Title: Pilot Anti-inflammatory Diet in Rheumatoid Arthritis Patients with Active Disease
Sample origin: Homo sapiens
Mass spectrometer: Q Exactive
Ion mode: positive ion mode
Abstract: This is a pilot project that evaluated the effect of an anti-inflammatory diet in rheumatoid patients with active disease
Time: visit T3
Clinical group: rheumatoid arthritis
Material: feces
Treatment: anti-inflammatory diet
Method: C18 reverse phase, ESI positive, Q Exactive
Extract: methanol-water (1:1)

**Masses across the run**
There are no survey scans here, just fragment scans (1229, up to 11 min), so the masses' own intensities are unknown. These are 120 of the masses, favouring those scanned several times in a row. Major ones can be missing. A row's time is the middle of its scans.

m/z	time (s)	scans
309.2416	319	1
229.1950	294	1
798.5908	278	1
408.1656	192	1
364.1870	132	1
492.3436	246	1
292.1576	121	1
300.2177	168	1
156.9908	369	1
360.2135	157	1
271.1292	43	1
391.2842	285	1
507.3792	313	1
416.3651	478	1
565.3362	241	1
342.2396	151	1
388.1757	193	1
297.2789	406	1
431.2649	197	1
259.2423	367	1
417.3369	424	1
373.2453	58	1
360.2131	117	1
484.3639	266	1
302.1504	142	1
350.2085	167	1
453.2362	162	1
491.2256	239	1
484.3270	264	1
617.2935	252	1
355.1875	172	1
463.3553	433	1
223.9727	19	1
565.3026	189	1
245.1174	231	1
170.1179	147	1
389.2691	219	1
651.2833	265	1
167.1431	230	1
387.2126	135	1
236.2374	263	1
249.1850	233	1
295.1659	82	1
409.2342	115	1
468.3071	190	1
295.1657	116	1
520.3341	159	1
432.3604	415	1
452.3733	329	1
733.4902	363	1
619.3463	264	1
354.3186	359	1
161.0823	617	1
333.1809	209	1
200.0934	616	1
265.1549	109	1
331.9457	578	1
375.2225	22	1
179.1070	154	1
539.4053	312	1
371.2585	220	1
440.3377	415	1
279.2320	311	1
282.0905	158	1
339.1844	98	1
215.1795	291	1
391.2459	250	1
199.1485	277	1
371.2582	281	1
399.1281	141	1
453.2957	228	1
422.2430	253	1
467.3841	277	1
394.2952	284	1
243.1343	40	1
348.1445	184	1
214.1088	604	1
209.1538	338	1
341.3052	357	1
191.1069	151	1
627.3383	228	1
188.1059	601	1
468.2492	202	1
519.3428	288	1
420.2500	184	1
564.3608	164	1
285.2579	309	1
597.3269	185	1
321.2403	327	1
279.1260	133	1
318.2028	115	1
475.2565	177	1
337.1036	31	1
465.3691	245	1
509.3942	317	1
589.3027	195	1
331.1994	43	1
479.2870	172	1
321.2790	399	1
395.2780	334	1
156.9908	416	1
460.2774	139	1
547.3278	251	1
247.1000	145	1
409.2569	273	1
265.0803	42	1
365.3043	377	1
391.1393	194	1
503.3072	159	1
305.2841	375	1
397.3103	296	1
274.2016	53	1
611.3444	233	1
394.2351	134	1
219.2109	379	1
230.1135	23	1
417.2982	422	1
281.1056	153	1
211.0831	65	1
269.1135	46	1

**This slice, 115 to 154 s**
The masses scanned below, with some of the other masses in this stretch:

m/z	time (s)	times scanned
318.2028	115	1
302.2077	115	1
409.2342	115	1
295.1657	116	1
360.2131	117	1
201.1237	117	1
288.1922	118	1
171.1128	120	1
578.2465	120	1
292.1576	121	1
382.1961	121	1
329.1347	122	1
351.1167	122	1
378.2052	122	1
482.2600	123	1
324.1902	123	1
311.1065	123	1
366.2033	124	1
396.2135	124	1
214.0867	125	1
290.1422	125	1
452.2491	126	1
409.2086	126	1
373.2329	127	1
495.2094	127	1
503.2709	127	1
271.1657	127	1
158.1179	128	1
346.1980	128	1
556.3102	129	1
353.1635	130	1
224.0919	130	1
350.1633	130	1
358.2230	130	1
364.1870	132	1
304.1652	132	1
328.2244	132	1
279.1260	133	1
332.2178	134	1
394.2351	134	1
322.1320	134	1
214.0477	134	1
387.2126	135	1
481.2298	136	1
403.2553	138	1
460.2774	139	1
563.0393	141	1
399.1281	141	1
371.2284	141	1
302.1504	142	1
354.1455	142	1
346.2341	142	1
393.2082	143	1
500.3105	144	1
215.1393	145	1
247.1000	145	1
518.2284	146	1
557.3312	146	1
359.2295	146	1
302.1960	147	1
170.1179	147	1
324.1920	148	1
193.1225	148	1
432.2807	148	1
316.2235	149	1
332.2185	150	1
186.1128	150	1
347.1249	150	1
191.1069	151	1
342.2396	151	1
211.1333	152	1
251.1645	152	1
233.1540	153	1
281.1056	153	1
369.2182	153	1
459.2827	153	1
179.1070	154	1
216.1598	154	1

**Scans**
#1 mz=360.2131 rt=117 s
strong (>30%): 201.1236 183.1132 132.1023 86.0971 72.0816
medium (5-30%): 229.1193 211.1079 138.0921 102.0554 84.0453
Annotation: [M+H]+ of C16H29N3O6; a weak lead is Glu-Val-Leu, CC(C)CC(NC(=O)C(NC(=O)C(N)CCC(=O)O)C(C)C)C(=O)O or something close to it.
Structure candidates for C16H29N3O6 [M+H]+, most likely first:
  36% Glu-Val-Leu, CC(C)CC(NC(=O)C(NC(=O)C(N)CCC(=O)O)C(C)C)C(=O)O
  5% Glu-Val-Ile, CCC(C)C(NC(=O)C(NC(=O)C(N)CCC(=O)O)C(C)C)C(=O)O
  59% none of these
Peak assignments:
  229.1193 C10H17N2O4+
  211.1079 C10H15N2O3+
  201.1236 C9H17N2O3+
  183.1132 C9H15N2O2+
  138.0921 C8H12NO+
  132.1023 C6H14NO2+
  102.0554 C4H8NO2+
  86.0971 C5H12N+
  84.0453 C4H6NO+
  72.0816 C4H10N+

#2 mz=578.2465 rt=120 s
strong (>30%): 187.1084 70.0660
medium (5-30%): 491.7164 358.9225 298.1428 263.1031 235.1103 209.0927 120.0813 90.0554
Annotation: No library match. No formula scored well. By mass alone: 120.0813 C8H10N+, 90.0554 C3H8NO2+, 70.0660 C4H8N+. Often a marker: 120.0813 (phenylalanine immonium), 70.0660 (proline immonium); isomers are possible.

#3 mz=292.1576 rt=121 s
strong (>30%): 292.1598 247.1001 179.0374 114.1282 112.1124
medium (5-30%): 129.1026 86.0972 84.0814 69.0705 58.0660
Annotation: [M+H]+ of C16H22ClN3, probably Desethylchloroquine, CCNCCCC(C)Nc1ccnc2cc(Cl)ccc12.
Structure candidates for C16H22ClN3 [M+H]+, most likely first:
  75% Desethylchloroquine, CCNCCCC(C)Nc1ccnc2cc(Cl)ccc12
  3% CC(CCCN(C)C)Nc1ccnc2cc(Cl)ccc12
  22% none of these
Peak assignments:
  292.1598 precursor
  247.1001 C14H16ClN2+ loss of C2H7N
  179.0374 C9H8ClN2+ (piece *Nc1ccnc2cc(Cl)ccc12)
  114.1282 C7H16N+ (piece *C(C)CCCNCC)
  112.1124 C7H14N+
  86.0972 C5H12N+ (piece *CCCNCC)
  84.0814 C5H10N+
  69.0705 C5H9+
  58.0660 C3H8N+

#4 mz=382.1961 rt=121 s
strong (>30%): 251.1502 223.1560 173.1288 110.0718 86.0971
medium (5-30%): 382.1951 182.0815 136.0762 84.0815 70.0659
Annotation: Appears at about the same time as scan 1, and together they fit one molecule, C16H29N3O6, as [M+H]+ there and [M+Na]+ here. Without that clue: [M+H]+ of C18H27N3O6; a weak lead is Ile-Ser-Tyr, CCC(C)C(N)C(=O)NC(CO)C(=O)NC(Cc1ccc(O)cc1)C(=O)O or something close to it. Class: Polypeptides.
Structure candidates for C18H27N3O6 [M+H]+, most likely first:
  14% Ile-Ser-Tyr, CCC(C)C(N)C(=O)NC(CO)C(=O)NC(Cc1ccc(O)cc1)C(=O)O
  4% Leu-Ser-Tyr, CC(C)CC(N)C(=O)NC(CO)C(=O)NC(Cc1ccc(O)cc1)C(=O)O
  82% none of these
Peak assignments:
  382.1951 precursor
  251.1502 C11H23O6+
  182.0815 C9H12NO3+
  173.1288 C8H17N2O2+
  136.0762 C8H10NO+
  110.0718 C5H8N3+
  86.0971 C5H12N+
  84.0815 C5H10N+
  70.0659 C4H8N+

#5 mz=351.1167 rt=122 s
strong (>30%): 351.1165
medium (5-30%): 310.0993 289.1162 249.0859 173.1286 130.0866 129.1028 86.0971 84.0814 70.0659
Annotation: Best ion formula, uncertain: C14H20N2NaO7+.
Structure candidates for C14H20N2O7 [M+Na]+, most likely first:
  46% COC1=C(NC(C(=O)O)C(C)O)CC(CO)=CC1=NCC(=O)O
  15% CC=C(NC1=C(OC)C(=NCC(=O)O)CC(O)(CO)C1)C(=O)O
  39% none of these
Peak assignments:
  351.1165 precursor
  289.1162 C13H18N2NaO4+ loss of CH2O3
  249.0859 C10H14N2NaO4+
  173.1286 C8H17N2O2+
  130.0866 C6H12NO2+
  129.1028 C6H13N2O+
  86.0971 C5H12N+
  84.0814 C5H10N+
  70.0659 C4H8N+

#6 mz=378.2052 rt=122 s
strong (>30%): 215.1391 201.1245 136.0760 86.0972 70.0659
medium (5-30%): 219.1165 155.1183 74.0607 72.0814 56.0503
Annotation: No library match. No formula scored well. By mass alone: 155.1183 C8H15N2O+, 136.0760 C8H10NO+, 86.0972 C5H12N+, 74.0607 C3H8NO+, 72.0814 C4H10N+, 70.0659 C4H8N+. Often a marker: 136.0760 (tyrosine immonium), 86.0972 (leucine or isoleucine immonium), 70.0659 (proline immonium); isomers are possible.

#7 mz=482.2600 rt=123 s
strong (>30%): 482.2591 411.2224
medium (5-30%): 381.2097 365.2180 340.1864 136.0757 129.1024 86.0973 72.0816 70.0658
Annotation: Best ion formula, uncertain: C20H37N5NaO7+.
Peak assignments:
  482.2591 precursor
  411.2224 C17H32N4NaO6+ loss of C3H5NO
  365.2180 C16H30N4NaO4+
  136.0757 C8H10NO+
  129.1024 C6H13N2O+
  86.0973 C5H12N+
  72.0816 C4H10N+
  70.0658 C4H8N+

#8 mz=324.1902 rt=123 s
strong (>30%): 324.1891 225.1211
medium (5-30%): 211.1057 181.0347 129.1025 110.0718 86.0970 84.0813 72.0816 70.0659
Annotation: C14H27N3NaO4+; most likely C14H27N3O4 as [M+Na]+. No structure assigned.
Peak assignments:
  324.1891 precursor
  225.1211 C9H18N2NaO3+ loss of C5H9NO
  211.1057 C8H16N2NaO3+
  129.1025 C6H13N2O+
  110.0718 C5H8N3+
  86.0970 C5H12N+
  84.0813 C5H10N+
  72.0816 C4H10N+
  70.0659 C4H8N+

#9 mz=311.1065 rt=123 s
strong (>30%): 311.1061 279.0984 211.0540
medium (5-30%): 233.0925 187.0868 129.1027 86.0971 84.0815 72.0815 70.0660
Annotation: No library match. No formula scored well. By mass alone: 129.1027 C6H13N2O+, 86.0971 C5H12N+, 84.0815 C5H10N+, 72.0815 C4H10N+, 70.0660 C4H8N+. Often a marker: 86.0971 (leucine or isoleucine immonium), 84.0815 (lysine or pipecolate immonium), 70.0660 (proline immonium); isomers are possible.

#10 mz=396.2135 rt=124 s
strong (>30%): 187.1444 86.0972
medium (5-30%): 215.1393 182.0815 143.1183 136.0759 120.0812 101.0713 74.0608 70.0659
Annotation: C19H30N3O6+; most likely C19H29N3O6 as [M+H]+. No structure assigned.
Structure candidates for C19H29N3O6 [M+H]+, most likely first:
  27% Thr-Leu-Tyr, CC(C)CC(NC(=O)C(N)C(C)O)C(=O)NC(Cc1ccc(O)cc1)C(=O)O
  11% Thr-Ile-Tyr, CCC(C)C(NC(=O)C(N)C(C)O)C(=O)NC(Cc1ccc(O)cc1)C(=O)O
  62% none of these
Peak assignments:
  215.1393 C10H19N2O3+
  187.1444 C9H19N2O2+
  182.0815 C9H12NO3+
  143.1183 C7H15N2O+
  136.0759 C8H10NO+
  120.0812 C8H10N+
  101.0713 C4H9N2O+
  86.0972 C5H12N+
  74.0608 C3H8NO+
  70.0659 C4H8N+

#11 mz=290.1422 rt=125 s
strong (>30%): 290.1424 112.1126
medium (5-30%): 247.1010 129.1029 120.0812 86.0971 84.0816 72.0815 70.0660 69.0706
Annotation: [M+H-H2O]+ of C16H22ClN3O; a weak lead is Cletoquine, CC(CCCNCCO)Nc1ccnc2cc(Cl)ccc12 or something close to it. Another ion of the same compound would help confirm this.
Peak assignments:
  290.1424 precursor
  247.1010 C14H16ClN2+ loss of C2H5N
  120.0812 C8H10N+
  112.1126 C7H14N+
  86.0971 C5H12N+
  84.0816 C5H10N+
  72.0815 C4H10N+
  70.0660 C4H8N+
  69.0706 C5H9+

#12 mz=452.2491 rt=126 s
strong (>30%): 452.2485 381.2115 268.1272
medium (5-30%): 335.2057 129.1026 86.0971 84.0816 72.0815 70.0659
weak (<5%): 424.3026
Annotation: C19H35N5NaO6+; most likely C19H35N5O6 as [M+Na]+. No structure assigned. Another ion of the same compound would help confirm this.
Peak assignments:
  452.2485 precursor
  381.2115 C16H30N4NaO5+ loss of C3H5NO
  335.2057 C15H28N4NaO3+
  268.1272 C10H19N3NaO4+
  129.1026 C6H13N2O+
  86.0971 C5H12N+
  84.0816 C5H10N+
  72.0815 C4H10N+
  70.0659 C4H8N+

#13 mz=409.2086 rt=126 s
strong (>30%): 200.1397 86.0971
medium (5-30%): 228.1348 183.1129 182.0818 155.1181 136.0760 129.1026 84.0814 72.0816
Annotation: [M+H]+ of C19H28N4O6; a weak lead is Asn-Ile-Tyr, CCC(C)C(NC(=O)C(N)CC(N)=O)C(=O)NC(Cc1ccc(O)cc1)C(=O)O or something close to it.
Structure candidates for C19H28N4O6 [M+H]+, most likely first:
  18% Asn-Ile-Tyr, CCC(C)C(NC(=O)C(N)CC(N)=O)C(=O)NC(Cc1ccc(O)cc1)C(=O)O
  4% Asn-Leu-Tyr, CC(C)CC(NC(=O)C(N)CC(N)=O)C(=O)NC(Cc1ccc(O)cc1)C(=O)O
  4% Ile-Asn-Tyr, CCC(C)C(N)C(=O)NC(CC(N)=O)C(=O)NC(Cc1ccc(O)cc1)C(=O)O
  74% none of these
Peak assignments:
  228.1348 C10H18N3O3+
  200.1397 C9H18N3O2+
  183.1129 C9H15N2O2+
  182.0818 C9H12NO3+
  155.1181 C8H15N2O+
  136.0760 C8H10NO+
  129.1026 C6H13N2O+
  86.0971 C5H12N+
  84.0814 C5H10N+
  72.0816 C4H10N+

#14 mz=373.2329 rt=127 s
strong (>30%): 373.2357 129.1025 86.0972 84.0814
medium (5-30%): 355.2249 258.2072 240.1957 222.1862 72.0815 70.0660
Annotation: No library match. Formula candidates: C18H33N2O6+ 0.84. If right, neutral C18H32N2O6, [M+H]+. Under C18H33N2O6+: fragments: 355.2249 C18H31N2O5+, 258.2072 C14H28NO3+, 240.1957 C14H26NO2+, 222.1862 C14H24NO+, 129.1025 C6H13N2O+, 86.0972 C5H12N+, 84.0814 C5H10N+, 72.0815 C4H10N+, 70.0660 C4H8N+.

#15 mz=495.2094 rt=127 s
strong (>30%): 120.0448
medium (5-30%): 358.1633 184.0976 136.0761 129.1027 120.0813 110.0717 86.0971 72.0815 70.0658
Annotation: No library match. Formula candidates: C22H31N4O9+ 0.11. By mass alone: 136.0761 C8H10NO+, 129.1027 C6H13N2O+, 120.0813 C8H10N+, 110.0717 C5H8N3+, 86.0971 C5H12N+, 72.0815 C4H10N+, 70.0658 C4H8N+. Often a marker: 86.0971 (leucine or isoleucine immonium); isomers are possible.

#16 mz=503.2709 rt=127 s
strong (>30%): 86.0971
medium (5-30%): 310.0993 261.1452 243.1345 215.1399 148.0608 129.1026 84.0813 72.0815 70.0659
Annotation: C22H39N4O9+; most likely C22H38N4O9 as [M+H]+. No structure assigned.
Peak assignments:
  261.1452 C11H21N2O5+
  243.1345 C11H19N2O4+
  215.1399 C10H19N2O3+
  148.0608 C5H10NO4+
  129.1026 C6H13N2O+
  86.0971 C5H12N+
  84.0813 C5H10N+
  72.0815 C4H10N+
  70.0659 C4H8N+

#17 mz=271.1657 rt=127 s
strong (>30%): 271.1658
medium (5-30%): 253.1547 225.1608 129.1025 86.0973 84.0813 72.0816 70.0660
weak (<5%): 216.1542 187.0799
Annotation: Best ion formula, uncertain: C13H23N2O4+.
Peak assignments:
  271.1658 precursor
  253.1547 C13H21N2O3+ loss of H2O
  225.1608 C12H21N2O2+ loss of CH2O2
  129.1025 C6H13N2O+
  86.0973 C5H12N+
  84.0813 C5H10N+
  72.0816 C4H10N+
  70.0660 C4H8N+

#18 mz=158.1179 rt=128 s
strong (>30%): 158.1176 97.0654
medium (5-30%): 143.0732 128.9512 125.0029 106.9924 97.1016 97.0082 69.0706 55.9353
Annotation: Best ion formula, uncertain: C8H16NO2+. The call may need more than this one scan.
Peak assignments:
  158.1176 precursor
  97.1016 C7H13+ loss of CH3NO2
  97.0654 C6H9O+ loss of C2H7NO
  69.0706 C5H9+ loss of C3H7NO2

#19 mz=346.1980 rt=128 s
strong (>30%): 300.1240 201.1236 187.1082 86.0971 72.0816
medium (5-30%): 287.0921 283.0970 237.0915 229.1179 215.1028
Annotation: [M+H]+ of C15H27N3O6; a weak lead is Asp-Leu-Val, CC(C)CC(NC(=O)C(N)CC(=O)O)C(=O)NC(C(=O)O)C(C)C or something close to it.
Structure candidates for C15H27N3O6 [M+H]+, most likely first:
  8% Asp-Leu-Val, CC(C)CC(NC(=O)C(N)CC(=O)O)C(=O)NC(C(=O)O)C(C)C
  7% Asp-Ile-Val, CCC(C)C(NC(=O)C(N)CC(=O)O)C(=O)NC(C(=O)O)C(C)C
  85% none of these
Peak assignments:
  215.1028 C9H15N2O4+
  201.1236 C9H17N2O3+
  187.1082 C8H15N2O3+
  86.0971 C5H12N+
  72.0816 C4H10N+

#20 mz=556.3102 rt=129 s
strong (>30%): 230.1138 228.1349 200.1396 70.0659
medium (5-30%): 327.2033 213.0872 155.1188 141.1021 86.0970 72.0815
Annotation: C24H42N7O8+; most likely C24H41N7O8 as [M+H]+. No structure assigned.
Structure candidates for C24H41N7O8 [M+H]+, most likely first:
  12% CCC(C)C(NC(=O)C(N)CC(N)=O)C(=O)NC(C(=O)N1CCCC1C(=O)NC(CC(N)=O)C(=O)O)C(C)C (in silico)
  3% CC(C)CC(NC(=O)C(N)CC(N)=O)C(=O)NC(C(=O)N1CCCC1C(=O)NC(CC(N)=O)C(=O)O)C(C)C (in silico)
  85% none of these
Peak assignments:
  230.1138 C9H16N3O4+
  228.1349 C10H18N3O3+
  213.0872 C9H13N2O4+
  200.1396 C9H18N3O2+
  155.1188 C8H15N2O+
  141.1021 C7H13N2O+
  86.0970 C5H12N+
  72.0815 C4H10N+
  70.0659 C4H8N+

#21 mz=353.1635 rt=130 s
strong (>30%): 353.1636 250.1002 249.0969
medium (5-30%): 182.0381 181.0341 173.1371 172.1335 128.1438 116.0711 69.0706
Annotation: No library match. No formula scored well. By mass alone: 172.1335 C9H18NO2+, 128.1438 C8H18N+, 116.0711 C5H10NO2+, 69.0706 C5H9+.

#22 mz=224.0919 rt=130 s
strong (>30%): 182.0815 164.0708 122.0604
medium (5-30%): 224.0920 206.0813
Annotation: C11H14NO4+; most likely C11H13NO4 as [M+H]+. No structure assigned.
Structure candidates for C11H13NO4 [M+H]+, most likely first:
  26% 3-(3-acetamido-4-hydroxyphenyl)propanoic acid, CC(=O)Nc1cc(CCC(=O)O)ccc1O
  74% none of these
Peak assignments:
  224.0920 precursor
  206.0813 C11H12NO3+ loss of H2O
  182.0815 C9H12NO3+ loss of C2H2O
  164.0708 C9H10NO2+ loss of C2H4O2
  122.0604 C7H8NO+

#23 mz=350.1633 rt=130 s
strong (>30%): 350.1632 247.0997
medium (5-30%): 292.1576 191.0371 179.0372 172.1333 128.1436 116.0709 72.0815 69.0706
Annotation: C18H25ClN3O2+; most likely C18H24ClN3O2 as [M+H]+. No structure assigned.
Structure candidates for C18H24ClN3O2 [M+H]+, most likely first:
  19% CCN(CCCC(C)Nc1ccnc2cc(Cl)ccc12)CC(=O)O (in silico)
  81% none of these
Peak assignments:
  350.1632 precursor
  292.1576 C16H23ClN3+ loss of C2H2O2
  247.0997 C14H16ClN2+
  191.0371 C10H8ClN2+
  179.0372 C9H8ClN2+
  172.1333 C9H18NO2+
  128.1436 C8H18N+
  116.0709 C5H10NO2+
  72.0815 C4H10N+
  69.0706 C5H9+

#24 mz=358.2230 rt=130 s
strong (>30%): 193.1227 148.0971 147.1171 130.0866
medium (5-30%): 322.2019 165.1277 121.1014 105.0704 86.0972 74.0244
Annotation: C18H32NO6+ fits the precursor's mass; [M+H]+ of C18H31NO6. Structure not assigned.
Peak assignments:
  322.2019 C18H28NO4+ loss of 2 H2O
  193.1227 C12H17O2+
  165.1277 C11H17O+
  148.0971 C6H14NO3+
  147.1171 C11H15+
  130.0866 C6H12NO2+
  121.1014 C9H13+
  105.0704 C8H9+
  86.0972 C5H12N+
  74.0244 C2H4NO2+

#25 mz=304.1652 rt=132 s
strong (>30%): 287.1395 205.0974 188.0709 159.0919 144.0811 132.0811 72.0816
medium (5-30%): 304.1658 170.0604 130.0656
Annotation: C16H21N3O3, [M+H]+: Val-trp or an isomer (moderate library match). CC(C)C(N)C(=O)NC(Cc1c[nH]c2ccccc12)C(=O)O.
Peak assignments:
  304.1658 precursor
  287.1395 C16H19N2O3+ loss of NH3
  205.0974 C11H13N2O2+ loss of C5H9NO
  188.0709 C11H10NO2+
  170.0604 C11H8NO+
  159.0919 C10H11N2+
  144.0811 C10H10N+
  132.0811 C9H10N+
  130.0656 C9H8N+
  72.0816 C4H10N+

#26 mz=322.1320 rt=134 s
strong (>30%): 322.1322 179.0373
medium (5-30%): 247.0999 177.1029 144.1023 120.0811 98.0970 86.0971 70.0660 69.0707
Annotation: C16H21ClN3O2+; most likely C16H20ClN3O2 as [M+H]+. No structure assigned. Class: Quinolines and derivatives.
Structure candidates for C16H20ClN3O2 [M+H]+, most likely first:
  15% CC(CCCNC(=O)CO)Nc1ccnc2cc(Cl)ccc12
  13% CC(CCCNCC(=O)O)Nc1ccnc2cc(Cl)ccc12 (in silico)
  72% none of these
Peak assignments:
  322.1322 precursor
  247.0999 C14H16ClN2+ loss of C2H5NO2
  179.0373 C9H8ClN2+
  177.1029 C10H13N2O+
  144.1023 C7H14NO2+
  120.0811 C8H10N+
  98.0970 C6H12N+
  86.0971 C5H12N+
  70.0660 C4H8N+
  69.0707 C5H9+

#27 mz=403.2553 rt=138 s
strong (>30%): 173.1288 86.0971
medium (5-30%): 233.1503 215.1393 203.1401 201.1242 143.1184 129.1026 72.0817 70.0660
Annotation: C18H35N4O6+; most likely C18H34N4O6 as [M+H]+. No structure assigned.
Peak assignments:
  233.1503 C10H21N2O4+
  215.1393 C10H19N2O3+
  203.1401 C9H19N2O3+
  201.1242 C9H17N2O3+
  173.1288 C8H17N2O2+
  143.1184 C7H15N2O+
  129.1026 C6H13N2O+
  86.0971 C5H12N+
  72.0817 C4H10N+
  70.0660 C4H8N+

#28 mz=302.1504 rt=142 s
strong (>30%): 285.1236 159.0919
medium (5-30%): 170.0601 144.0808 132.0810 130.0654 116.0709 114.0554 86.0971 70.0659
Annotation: Tentative: trp-pro (C16H19N3O3, [M+H]+), NC(Cc1c[nH]c2ccccc12)C(=O)N1CCCC1C(=O)O, or a close isomer.
Peak assignments:
  285.1236 C16H17N2O3+ loss of NH3
  170.0601 C11H8NO+
  159.0919 C10H11N2+
  144.0808 C10H10N+
  132.0810 C9H10N+

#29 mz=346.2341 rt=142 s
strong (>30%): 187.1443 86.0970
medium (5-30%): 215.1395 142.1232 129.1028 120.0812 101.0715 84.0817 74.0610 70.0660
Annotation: C16H32N3O5+; most likely C16H31N3O5 as [M+H]+. No structure assigned. Class: Polypeptides.
Peak assignments:
  215.1395 C10H19N2O3+
  187.1443 C9H19N2O2+
  142.1232 C8H16NO+
  129.1028 C6H13N2O+
  120.0812 C8H10N+
  101.0715 C4H9N2O+
  86.0970 C5H12N+
  84.0817 C5H10N+
  74.0610 C3H8NO+
  70.0660 C4H8N+

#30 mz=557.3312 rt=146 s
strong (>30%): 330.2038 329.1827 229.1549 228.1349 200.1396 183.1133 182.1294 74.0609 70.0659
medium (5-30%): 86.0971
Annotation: C25H45N6O8+; most likely C25H44N6O8 as [M+H]+. No structure assigned.
Peak assignments:
  330.2038 C15H28N3O5+
  329.1827 C14H25N4O5+
  229.1549 C11H21N2O3+
  228.1349 C10H18N3O3+
  200.1396 C9H18N3O2+
  183.1133 C9H15N2O2+
  182.1294 C9H16N3O+
  86.0971 C5H12N+
  74.0609 C3H8NO+
  70.0659 C4H8N+

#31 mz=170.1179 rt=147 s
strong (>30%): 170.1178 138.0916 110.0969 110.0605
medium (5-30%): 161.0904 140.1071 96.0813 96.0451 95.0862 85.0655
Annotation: The ion is C9H16NO2+.
Peak assignments:
  170.1178 precursor
  140.1071 C8H14NO+ loss of CH2O
  138.0916 C8H12NO+ loss of CH4O
  110.0969 C7H12N+ loss of C2H4O2
  110.0605 C6H8NO+ loss of C3H8O
  96.0813 C6H10N+ loss of C3H6O2
  96.0451 C5H6NO+ loss of C4H10O
  95.0862 C7H11+ loss of C2H5NO2
  85.0655 C5H9O+ loss of C4H7NO

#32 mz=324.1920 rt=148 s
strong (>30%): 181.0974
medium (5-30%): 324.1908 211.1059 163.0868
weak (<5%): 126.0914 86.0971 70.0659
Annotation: Ion C16H26N3O4+; neutral C16H25N3O4, RDBE 6; structure open.
Peak assignments:
  324.1908 precursor
  181.0974 C9H13N2O2+
  163.0868 C9H11N2O+
  86.0971 C5H12N+

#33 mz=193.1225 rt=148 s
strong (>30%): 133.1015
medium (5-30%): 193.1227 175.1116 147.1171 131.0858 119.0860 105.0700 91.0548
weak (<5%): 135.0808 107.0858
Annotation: The ion is C12H17O2+.
Peak assignments:
  193.1227 precursor
  175.1116 C12H15O+ loss of H2O
  147.1171 C11H15+ loss of CH2O2
  133.1015 C10H13+ loss of C2H4O2
  131.0858 C10H11+ loss of C2H6O2
  119.0860 C9H11+ loss of C3H6O2
  105.0700 C8H9+ loss of C4H8O2
  91.0548 C7H7+

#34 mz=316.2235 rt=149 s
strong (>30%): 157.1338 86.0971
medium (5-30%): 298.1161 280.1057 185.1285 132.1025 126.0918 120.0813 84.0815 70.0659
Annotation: C15H30N3O4+; most likely C15H29N3O4 as [M+H]+. No structure assigned.
Structure candidates for C15H29N3O4 [M+H]+, most likely first:
  8% Ala-Ile-Ile, CCC(C)C(NC(=O)C(NC(=O)C(C)N)C(C)CC)C(=O)O
  6% Ala-Ile-Leu, CCC(C)C(NC(=O)C(C)N)C(=O)NC(CC(C)C)C(=O)O
  5% Ala-Leu-Ile, CCC(C)C(NC(=O)C(CC(C)C)NC(=O)C(C)N)C(=O)O
  3% Ala-Leu-Leu, CC(C)CC(NC(=O)C(CC(C)C)NC(=O)C(C)N)C(=O)O
  78% none of these
Peak assignments:
  185.1285 C9H17N2O2+
  157.1338 C8H17N2O+
  132.1025 C6H14NO2+
  126.0918 C7H12NO+
  120.0813 C8H10N+
  86.0971 C5H12N+
  84.0815 C5H10N+
  70.0659 C4H8N+

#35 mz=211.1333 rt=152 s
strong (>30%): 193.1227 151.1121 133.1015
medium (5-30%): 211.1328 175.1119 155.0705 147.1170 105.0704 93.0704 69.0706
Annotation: Neutral formula C12H18O3 ([M+H]+); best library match Jasmonic acid, SMILES CCC=CCC1C(=O)CCC1CC(=O)O.
Peak assignments:
  211.1328 precursor
  193.1227 C12H17O2+ loss of H2O
  175.1119 C12H15O+ loss of 2 H2O
  155.0705 C8H11O3+ (piece *CC1C(=O)CCC1CC(=O)O)
  151.1121 C10H15O+ (piece *C1CCC(=O)C1CC=CCC)
  147.1170 C11H15+ loss of CH2O2 + H2O
  133.1015 C10H13+ loss of C2H6O3
  105.0704 C8H9+
  93.0704 C7H9+
  69.0706 C5H9+ (piece *CC=CCC)

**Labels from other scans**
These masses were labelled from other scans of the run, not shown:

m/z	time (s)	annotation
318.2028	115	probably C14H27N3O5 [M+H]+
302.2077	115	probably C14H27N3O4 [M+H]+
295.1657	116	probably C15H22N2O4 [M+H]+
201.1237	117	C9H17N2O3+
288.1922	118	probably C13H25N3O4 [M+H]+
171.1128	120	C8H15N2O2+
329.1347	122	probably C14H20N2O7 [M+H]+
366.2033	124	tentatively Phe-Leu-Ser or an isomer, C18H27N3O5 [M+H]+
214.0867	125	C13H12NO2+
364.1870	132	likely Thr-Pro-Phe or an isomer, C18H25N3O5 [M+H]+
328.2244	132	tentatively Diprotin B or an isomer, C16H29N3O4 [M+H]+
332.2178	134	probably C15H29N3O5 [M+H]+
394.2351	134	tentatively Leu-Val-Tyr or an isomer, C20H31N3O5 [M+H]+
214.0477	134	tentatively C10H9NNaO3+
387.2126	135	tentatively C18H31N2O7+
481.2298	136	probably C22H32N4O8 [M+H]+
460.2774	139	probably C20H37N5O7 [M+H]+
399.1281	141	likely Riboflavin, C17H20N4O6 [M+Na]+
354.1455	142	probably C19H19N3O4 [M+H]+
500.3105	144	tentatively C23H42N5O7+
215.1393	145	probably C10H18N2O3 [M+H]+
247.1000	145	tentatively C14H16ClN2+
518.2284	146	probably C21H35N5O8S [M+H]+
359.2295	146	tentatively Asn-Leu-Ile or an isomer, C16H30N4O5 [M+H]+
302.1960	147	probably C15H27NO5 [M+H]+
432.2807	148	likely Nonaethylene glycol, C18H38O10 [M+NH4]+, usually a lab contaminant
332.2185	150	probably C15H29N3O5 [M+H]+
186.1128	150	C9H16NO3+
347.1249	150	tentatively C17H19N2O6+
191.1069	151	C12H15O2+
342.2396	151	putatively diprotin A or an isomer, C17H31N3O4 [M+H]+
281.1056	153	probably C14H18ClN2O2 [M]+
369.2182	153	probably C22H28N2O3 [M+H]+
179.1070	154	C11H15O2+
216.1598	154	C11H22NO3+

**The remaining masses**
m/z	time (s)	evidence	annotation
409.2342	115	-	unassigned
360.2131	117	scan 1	tentatively Glu-Val-Leu or an isomer, C16H29N3O6 [M+H]+
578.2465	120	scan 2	unassigned
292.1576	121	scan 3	likely Desethylchloroquine, C16H22ClN3 [M+H]+
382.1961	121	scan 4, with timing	tentatively Ile-Ser-Tyr or an isomer, C18H27N3O6 [M+H]+, though it may just be [M+Na]+ of the molecule that gives 360.2131 (tentatively Glu-Val-Leu or an isomer)
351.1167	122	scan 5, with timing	probably [M+Na]+ of the molecule that gives 329.1347 (C14H20N2O7)
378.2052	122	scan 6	unassigned
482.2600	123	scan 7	tentatively C20H37N5NaO7+
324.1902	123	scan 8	probably C14H27N3O4 [M+Na]+
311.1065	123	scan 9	unassigned
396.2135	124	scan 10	probably C19H29N3O6 [M+H]+
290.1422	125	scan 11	tentatively Cletoquine or an isomer, C16H22ClN3O [M+H-H2O]+
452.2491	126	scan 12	probably C19H35N5O6 [M+Na]+
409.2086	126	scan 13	tentatively Asn-Ile-Tyr or an isomer, C19H28N4O6 [M+H]+
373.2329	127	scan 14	unassigned
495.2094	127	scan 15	unassigned
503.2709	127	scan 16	probably C22H38N4O9 [M+H]+
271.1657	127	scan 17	tentatively C13H23N2O4+
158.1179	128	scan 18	tentatively C8H16NO2+
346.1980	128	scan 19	tentatively Asp-Leu-Val or an isomer, C15H27N3O6 [M+H]+
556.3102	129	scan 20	probably C24H41N7O8 [M+H]+
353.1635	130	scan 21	unassigned
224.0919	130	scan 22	probably C11H13NO4 [M+H]+
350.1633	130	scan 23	probably C18H24ClN3O2 [M+H]+
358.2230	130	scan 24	probably C18H31NO6 [M+H]+
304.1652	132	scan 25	tentatively Val-trp or an isomer, C16H21N3O3 [M+H]+
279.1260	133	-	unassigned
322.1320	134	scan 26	probably C16H20ClN3O2 [M+H]+
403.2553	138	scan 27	probably C18H34N4O6 [M+H]+
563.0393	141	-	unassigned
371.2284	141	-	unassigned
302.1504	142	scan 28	tentatively trp-pro or an isomer, C16H19N3O3 [M+H]+
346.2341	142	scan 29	probably C16H31N3O5 [M+H]+
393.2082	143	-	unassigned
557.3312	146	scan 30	probably C25H44N6O8 [M+H]+
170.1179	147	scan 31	C9H16NO2+
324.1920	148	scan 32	C16H26N3O4+
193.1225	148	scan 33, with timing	probably [M+H-H2O]+ of the molecule that gives 211.1333 (putatively Jasmonic acid)
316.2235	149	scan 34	probably C15H29N3O4 [M+H]+
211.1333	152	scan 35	putatively Jasmonic acid, C12H18O3 [M+H]+
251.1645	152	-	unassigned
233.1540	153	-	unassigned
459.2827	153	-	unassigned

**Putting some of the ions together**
- At 122 s, 2 masses probably come from one molecule, C14H20N2O7: 329.1347 [M+H]+ and 351.1167 [M+Na]+.
- At 152 s, 2 masses probably come from one molecule, putatively Jasmonic acid (C12H18O3): 211.1333 [M+H]+ and 193.1225 [M+H-H2O]+.